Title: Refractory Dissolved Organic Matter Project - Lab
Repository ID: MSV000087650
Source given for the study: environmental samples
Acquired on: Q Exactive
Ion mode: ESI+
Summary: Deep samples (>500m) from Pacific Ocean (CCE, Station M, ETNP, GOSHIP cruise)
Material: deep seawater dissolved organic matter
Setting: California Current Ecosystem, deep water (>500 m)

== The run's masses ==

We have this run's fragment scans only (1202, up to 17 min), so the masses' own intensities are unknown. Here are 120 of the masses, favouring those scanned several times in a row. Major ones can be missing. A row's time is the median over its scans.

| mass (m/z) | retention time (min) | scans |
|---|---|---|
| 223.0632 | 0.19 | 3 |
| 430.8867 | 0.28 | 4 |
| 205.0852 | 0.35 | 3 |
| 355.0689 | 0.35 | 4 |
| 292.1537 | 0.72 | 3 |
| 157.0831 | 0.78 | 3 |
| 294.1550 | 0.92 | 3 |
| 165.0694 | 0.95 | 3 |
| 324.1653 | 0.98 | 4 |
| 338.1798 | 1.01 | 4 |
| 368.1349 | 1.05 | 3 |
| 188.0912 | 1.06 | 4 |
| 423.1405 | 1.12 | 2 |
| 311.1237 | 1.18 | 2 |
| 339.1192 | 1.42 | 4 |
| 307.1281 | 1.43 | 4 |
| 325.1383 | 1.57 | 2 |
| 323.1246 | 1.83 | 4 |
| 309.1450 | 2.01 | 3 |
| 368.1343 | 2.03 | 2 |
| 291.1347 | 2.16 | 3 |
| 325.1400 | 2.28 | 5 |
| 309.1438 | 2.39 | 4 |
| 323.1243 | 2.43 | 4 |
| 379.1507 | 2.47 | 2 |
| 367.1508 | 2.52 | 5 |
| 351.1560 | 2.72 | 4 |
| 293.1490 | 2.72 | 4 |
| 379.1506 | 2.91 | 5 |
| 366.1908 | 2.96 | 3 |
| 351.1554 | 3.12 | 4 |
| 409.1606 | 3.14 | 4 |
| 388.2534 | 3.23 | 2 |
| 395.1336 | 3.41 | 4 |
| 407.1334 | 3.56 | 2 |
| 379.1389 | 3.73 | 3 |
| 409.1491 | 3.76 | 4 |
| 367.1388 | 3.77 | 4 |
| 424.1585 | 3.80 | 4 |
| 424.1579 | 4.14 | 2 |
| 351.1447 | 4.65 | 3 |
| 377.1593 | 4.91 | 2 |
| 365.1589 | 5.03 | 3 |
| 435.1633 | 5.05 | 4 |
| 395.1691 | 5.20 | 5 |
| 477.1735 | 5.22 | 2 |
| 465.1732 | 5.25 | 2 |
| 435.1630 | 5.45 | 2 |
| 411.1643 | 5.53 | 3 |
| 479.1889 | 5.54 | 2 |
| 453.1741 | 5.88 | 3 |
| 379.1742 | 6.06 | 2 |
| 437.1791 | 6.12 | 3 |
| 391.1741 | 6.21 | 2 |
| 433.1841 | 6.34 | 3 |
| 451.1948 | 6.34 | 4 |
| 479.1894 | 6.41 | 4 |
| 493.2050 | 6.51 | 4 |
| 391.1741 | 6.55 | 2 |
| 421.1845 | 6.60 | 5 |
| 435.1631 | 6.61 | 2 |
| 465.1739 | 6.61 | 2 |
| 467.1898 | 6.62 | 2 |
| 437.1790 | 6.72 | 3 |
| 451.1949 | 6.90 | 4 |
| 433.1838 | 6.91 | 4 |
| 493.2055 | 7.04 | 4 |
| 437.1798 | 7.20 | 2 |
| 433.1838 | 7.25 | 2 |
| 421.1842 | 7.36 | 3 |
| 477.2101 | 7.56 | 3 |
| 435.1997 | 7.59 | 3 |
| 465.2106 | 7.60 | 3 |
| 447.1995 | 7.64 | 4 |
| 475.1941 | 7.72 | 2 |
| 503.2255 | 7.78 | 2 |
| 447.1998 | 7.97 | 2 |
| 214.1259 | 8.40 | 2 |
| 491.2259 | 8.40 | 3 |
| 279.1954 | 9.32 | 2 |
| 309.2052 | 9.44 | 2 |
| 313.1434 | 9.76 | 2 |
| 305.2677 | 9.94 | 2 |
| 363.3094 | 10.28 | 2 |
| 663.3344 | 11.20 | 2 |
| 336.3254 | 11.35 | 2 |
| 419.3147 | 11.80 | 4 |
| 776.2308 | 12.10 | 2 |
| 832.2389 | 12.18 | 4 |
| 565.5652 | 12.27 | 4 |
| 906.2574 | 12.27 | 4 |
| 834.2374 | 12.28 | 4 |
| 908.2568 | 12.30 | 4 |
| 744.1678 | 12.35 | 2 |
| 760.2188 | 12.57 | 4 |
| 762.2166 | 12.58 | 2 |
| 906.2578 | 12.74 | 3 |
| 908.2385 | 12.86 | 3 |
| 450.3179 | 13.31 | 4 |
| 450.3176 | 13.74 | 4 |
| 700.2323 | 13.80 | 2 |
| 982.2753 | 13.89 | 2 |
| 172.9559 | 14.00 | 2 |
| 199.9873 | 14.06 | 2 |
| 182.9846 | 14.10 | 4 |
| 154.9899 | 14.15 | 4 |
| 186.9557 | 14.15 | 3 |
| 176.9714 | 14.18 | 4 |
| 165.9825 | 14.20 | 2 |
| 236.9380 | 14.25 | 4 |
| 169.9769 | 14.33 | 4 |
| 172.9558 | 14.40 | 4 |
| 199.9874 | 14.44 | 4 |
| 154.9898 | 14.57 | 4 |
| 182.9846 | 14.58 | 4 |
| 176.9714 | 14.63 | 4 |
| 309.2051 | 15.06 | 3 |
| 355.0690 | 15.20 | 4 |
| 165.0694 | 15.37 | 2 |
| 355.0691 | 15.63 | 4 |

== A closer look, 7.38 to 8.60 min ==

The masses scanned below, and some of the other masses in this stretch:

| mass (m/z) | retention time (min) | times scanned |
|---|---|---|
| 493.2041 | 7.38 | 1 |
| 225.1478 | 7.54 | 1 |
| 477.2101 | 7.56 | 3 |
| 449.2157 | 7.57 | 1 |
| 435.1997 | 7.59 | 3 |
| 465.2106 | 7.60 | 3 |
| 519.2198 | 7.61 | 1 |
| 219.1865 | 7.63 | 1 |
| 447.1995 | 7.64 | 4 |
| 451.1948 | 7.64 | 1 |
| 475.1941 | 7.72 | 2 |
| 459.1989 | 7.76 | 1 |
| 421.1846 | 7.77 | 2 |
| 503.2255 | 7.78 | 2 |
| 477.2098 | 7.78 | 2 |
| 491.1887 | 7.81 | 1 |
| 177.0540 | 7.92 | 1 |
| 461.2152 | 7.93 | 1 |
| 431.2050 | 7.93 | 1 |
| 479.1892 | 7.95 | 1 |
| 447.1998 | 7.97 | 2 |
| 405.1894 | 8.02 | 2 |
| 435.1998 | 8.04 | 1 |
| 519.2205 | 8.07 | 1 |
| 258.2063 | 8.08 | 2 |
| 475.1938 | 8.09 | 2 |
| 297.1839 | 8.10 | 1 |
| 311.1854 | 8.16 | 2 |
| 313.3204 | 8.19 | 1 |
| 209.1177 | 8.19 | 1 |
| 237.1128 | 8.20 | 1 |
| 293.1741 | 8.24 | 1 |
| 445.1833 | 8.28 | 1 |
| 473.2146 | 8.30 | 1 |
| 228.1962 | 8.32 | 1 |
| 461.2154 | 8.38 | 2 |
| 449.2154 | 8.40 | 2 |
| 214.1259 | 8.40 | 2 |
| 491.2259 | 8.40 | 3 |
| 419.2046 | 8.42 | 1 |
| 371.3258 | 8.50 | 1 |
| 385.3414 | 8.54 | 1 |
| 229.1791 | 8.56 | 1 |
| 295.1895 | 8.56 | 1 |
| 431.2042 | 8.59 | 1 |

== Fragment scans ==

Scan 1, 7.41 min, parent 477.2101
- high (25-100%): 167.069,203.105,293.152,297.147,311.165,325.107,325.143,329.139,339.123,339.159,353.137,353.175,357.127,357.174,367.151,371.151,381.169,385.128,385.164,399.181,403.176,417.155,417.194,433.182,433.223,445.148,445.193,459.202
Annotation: Composition C25H33O9+; not identified further. This scan alone may not settle the call.

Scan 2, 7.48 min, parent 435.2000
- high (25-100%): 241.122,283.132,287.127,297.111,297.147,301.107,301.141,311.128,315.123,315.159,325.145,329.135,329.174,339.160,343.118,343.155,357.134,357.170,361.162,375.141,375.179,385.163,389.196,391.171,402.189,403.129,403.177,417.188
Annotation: Composition C23H31O8+; not identified further. This scan alone may not settle the call.

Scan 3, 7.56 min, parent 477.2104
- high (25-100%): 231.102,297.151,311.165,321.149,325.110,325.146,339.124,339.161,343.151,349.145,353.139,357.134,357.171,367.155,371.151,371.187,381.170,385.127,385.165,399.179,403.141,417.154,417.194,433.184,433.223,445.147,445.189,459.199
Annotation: Composition C25H33O9+; not identified further. This scan alone may not settle the call.

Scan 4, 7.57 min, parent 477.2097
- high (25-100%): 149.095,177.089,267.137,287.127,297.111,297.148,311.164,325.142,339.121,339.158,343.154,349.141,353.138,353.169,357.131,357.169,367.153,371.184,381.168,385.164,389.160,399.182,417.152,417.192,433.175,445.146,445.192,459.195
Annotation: Best ion formula, uncertain: C25H33O9+.

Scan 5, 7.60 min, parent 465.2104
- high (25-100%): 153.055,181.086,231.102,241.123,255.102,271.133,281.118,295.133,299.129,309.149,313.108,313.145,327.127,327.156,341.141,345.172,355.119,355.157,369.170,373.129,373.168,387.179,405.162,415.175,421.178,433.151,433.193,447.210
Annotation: Best ion formula, uncertain: C24H33O9+. This scan alone may not settle the call.

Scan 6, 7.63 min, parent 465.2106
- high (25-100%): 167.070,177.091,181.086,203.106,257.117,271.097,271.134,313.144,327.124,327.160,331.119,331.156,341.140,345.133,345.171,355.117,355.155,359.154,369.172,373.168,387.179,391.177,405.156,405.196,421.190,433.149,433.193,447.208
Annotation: Best ion formula, uncertain: C24H33O9+. This scan alone may not settle the call.

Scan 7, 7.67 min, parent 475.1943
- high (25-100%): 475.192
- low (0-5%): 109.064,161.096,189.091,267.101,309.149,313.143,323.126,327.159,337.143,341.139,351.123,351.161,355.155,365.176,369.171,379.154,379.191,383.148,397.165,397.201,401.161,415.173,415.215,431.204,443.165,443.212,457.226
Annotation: Best ion formula, uncertain: C25H31O9+. This ion alone may not settle the call.

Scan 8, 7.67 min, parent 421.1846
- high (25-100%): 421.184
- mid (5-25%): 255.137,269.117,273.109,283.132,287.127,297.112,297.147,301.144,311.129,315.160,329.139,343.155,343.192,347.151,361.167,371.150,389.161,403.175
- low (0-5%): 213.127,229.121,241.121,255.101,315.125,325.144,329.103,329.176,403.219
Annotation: Composition C22H29O8+; not identified further. This scan alone may not settle the call.

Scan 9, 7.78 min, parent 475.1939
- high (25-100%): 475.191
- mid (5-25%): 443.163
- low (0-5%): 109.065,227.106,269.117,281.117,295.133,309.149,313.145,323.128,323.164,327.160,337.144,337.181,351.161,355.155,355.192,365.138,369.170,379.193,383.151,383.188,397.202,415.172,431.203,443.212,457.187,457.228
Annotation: Precursor loses CO2 to 431.203, C2H4O2 to 415.172. Fragments with one fitting formula: 109.065 C7H9O+.

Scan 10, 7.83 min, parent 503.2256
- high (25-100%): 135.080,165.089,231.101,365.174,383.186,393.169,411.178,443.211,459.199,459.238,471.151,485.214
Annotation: Best ion formula, uncertain: C27H35O9+. This scan alone may not settle the call.
Structure candidates for C27H34O9 [M+H]+, most likely first: 0.21 COC(=O)CC1C(C)(C)C2OC34CC2C(=O)C1(C)C3(O)CCC1(C)C(c2ccoc2)OC(=O)CC14O; 0.09 Cyclocalamin, COC(=O)CC1OC(C)(C)C2C(=O)C(O)C3(C)C(CCC4(C)C(c5ccoc5)OC(=O)C5OC543)C12C; 0.03 COC(=O)C(O)C1C(C)(C)C2OC34CC2C(=O)C1(C)C3CCC1(C)C(c2ccoc2)OC(=O)CC14O; 0.67 not listed
Peaks: 485.214 = C27H33O8+ (loss of H2O); 459.199 = C25H31O8+ (loss of C2H4O); 411.178 = C24H27O6+ (loss of C3H8O3); 393.169 = C24H25O5+; 365.174 = C23H25O4+ (loss of C4H10O5); 231.101 = C14H15O3+; 165.089 = C10H13O2+; 135.080 = C9H11O+

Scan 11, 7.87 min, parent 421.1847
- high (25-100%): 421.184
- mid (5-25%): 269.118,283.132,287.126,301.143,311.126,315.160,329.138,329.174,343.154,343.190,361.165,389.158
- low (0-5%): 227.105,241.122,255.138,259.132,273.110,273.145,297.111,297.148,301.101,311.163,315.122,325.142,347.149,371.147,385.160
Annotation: Ion C22H29O8+, likely [M+H]+ of C22H28O8; structure open.

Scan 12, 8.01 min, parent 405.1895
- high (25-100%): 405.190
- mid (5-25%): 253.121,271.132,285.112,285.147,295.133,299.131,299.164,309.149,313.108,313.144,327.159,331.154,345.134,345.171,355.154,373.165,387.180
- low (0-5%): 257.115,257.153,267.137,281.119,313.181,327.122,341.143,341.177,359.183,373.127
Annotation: Best ion formula, uncertain: C22H29O7+. The call may need more than this one scan.

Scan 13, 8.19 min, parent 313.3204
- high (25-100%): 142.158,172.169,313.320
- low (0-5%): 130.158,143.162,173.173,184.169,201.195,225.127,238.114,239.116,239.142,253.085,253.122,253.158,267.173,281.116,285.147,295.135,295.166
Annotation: Ion C19H41N2O+, likely [M+H]+ of C19H40N2O; structure open. Likely class: Carboxylic acids and derivatives.
Structure candidates for C19H40N2O [M+H]+, most likely first: 0.10 CCCCCCCCNCCC(=O)NCCCCCCCC (in silico); 0.90 not listed
Peaks: 313.320 = precursor; 172.169 = C10H22NO+ (loss of C9H19N); 142.158 = C9H20N+ (loss of C10H21NO)

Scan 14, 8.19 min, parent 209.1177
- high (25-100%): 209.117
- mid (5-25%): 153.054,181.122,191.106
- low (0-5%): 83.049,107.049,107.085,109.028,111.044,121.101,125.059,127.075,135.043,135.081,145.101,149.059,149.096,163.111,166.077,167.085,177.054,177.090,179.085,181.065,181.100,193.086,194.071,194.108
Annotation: Precursor loses H2O to 191.106, CO to 181.122, C4H8 to 153.054, C2H4O2 to 149.096. Fragments with one fitting formula: 167.085 C13H11+, 163.111 C11H15O+, 153.054 C8H9O3+, 149.096 C10H13O+, 127.075 C7H11O2+, 125.059 C7H9O2+, 121.101 C9H13+, 111.044 C6H7O2+, 109.028 C6H5O2+, 107.085 C8H11+, 107.049 C7H7O+, 83.049 C5H7O+.

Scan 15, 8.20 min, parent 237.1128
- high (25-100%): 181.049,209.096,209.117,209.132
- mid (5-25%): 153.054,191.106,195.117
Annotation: Precursor loses CO to 209.117, C4H8 to 181.049. Fragments with one fitting formula: 153.054 C8H9O3+.

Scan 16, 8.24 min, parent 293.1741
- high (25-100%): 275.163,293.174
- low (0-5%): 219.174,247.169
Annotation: Ion C17H25O4+, likely [M+H]+ of C17H24O4; structure open.
Peaks: 293.174 = precursor; 275.163 = C17H23O3+ (loss of H2O); 247.169 = C16H23O2+ (loss of CH2O2)

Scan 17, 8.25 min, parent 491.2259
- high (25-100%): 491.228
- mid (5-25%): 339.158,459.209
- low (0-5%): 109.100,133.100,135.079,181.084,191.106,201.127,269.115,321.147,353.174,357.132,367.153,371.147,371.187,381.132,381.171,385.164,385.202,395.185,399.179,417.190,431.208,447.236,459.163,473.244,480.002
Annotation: Best ion formula, uncertain: C26H35O9+.

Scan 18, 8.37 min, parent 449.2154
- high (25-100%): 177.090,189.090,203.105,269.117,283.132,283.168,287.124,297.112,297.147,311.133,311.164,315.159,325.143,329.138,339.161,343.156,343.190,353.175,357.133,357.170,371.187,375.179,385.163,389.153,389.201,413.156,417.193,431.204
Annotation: Ion C24H33O8+, likely [M+H]+ of C24H32O8; structure open.

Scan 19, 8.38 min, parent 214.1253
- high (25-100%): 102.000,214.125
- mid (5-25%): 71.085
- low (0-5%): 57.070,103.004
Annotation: C11H19NOS, seen as [M+H]+; assigned to Octhilinone, CCCCCCCCn1sccc1=O.
Structure candidates for C11H19NOS [M+H]+, most likely first: 0.97 Octhilinone, CCCCCCCCn1sccc1=O; 0.03 not listed
Peaks: 214.125 = precursor; 102.000 = C3H4NOS+ (loss of C8H16); 71.085 = C5H11+ (*CCCCC); 57.070 = C4H9+ (*CCCC)

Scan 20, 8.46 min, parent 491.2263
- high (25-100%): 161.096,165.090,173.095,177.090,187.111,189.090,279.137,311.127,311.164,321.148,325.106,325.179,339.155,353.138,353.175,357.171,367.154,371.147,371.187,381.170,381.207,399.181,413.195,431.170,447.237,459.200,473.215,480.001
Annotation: Best ion formula, uncertain: C26H35O9+.

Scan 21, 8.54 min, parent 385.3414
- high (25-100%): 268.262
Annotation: Composition C22H45N2O3+; not identified further. This scan alone may not settle the call.
Peaks: 268.262 = C17H34NO+ (loss of C5H11NO2)

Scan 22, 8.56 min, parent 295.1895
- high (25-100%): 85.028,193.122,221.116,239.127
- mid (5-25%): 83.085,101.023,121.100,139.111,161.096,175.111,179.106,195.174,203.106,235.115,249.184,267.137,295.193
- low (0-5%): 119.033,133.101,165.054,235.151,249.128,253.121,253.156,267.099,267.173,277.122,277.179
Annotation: Ion C17H27O4+, likely [M+H]+ of C17H26O4; structure open.
Peaks: 249.184 = C16H25O2+ (loss of CH2O2); 239.127 = C13H19O4+ (loss of C4H8); 221.116 = C13H17O3+ (loss of C4H10O); 195.174 = C13H23O+ (loss of C4H4O3); 193.122 = C12H17O2+ (loss of C5H10O2); 179.106 = C11H15O2+ (loss of C6H12O2); 175.111 = C12H15O+ (loss of C5H12O3); 165.054 = C9H9O3+ (loss of C8H18O); 161.096 = C11H13O+ (loss of C6H14O3); 139.111 = C9H15O+ (loss of C8H12O3); 133.101 = C10H13+ (loss of C7H14O4); 121.100 = C9H13+ (loss of C8H14O4); 101.023 = C4H5O3+ (loss of C13H22O); 85.028 = C4H5O2+; 83.085 = C6H11+

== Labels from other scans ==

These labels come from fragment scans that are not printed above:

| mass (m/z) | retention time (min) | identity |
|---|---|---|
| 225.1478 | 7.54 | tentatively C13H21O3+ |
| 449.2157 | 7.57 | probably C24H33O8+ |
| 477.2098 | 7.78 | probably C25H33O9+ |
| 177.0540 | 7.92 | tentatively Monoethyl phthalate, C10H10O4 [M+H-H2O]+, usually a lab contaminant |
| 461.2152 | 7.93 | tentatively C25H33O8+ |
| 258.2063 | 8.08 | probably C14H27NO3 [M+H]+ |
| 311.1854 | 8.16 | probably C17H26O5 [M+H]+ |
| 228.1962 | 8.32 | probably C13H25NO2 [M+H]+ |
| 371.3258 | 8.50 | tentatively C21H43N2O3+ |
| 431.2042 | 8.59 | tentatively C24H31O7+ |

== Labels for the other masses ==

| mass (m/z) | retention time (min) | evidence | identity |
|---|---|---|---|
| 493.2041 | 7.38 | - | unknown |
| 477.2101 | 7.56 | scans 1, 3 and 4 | probably C25H33O9+ |
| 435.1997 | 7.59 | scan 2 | probably C23H31O8+ |
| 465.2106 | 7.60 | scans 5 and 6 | tentatively C24H33O9+ |
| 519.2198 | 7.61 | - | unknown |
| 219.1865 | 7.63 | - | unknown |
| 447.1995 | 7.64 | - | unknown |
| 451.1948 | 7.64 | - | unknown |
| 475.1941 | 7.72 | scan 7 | tentatively C25H31O9+ |
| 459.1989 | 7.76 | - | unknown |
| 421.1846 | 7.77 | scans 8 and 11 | probably C22H28O8 [M+H]+ |
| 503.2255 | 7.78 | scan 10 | tentatively C27H35O9+ |
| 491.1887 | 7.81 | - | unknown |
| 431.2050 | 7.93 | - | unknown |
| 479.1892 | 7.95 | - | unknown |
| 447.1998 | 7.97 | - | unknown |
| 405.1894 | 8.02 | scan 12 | tentatively C22H29O7+ |
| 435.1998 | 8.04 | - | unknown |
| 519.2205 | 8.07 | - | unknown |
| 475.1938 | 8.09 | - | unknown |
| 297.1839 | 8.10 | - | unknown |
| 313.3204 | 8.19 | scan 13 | probably C19H40N2O [M+H]+ |
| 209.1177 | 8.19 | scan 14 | unknown |
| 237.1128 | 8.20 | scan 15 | unknown |
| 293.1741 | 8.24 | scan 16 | probably C17H24O4 [M+H]+ |
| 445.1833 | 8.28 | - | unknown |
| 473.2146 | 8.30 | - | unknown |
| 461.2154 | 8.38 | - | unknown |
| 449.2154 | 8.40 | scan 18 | probably C24H32O8 [M+H]+ |
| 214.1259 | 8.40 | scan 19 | Octhilinone, C11H19NOS [M+H]+, usually a lab contaminant |
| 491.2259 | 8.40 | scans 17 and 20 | tentatively C26H35O9+ |
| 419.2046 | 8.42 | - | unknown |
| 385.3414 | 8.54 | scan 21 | probably C22H45N2O3+ |
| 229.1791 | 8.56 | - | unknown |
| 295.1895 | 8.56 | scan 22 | probably C17H26O4 [M+H]+ |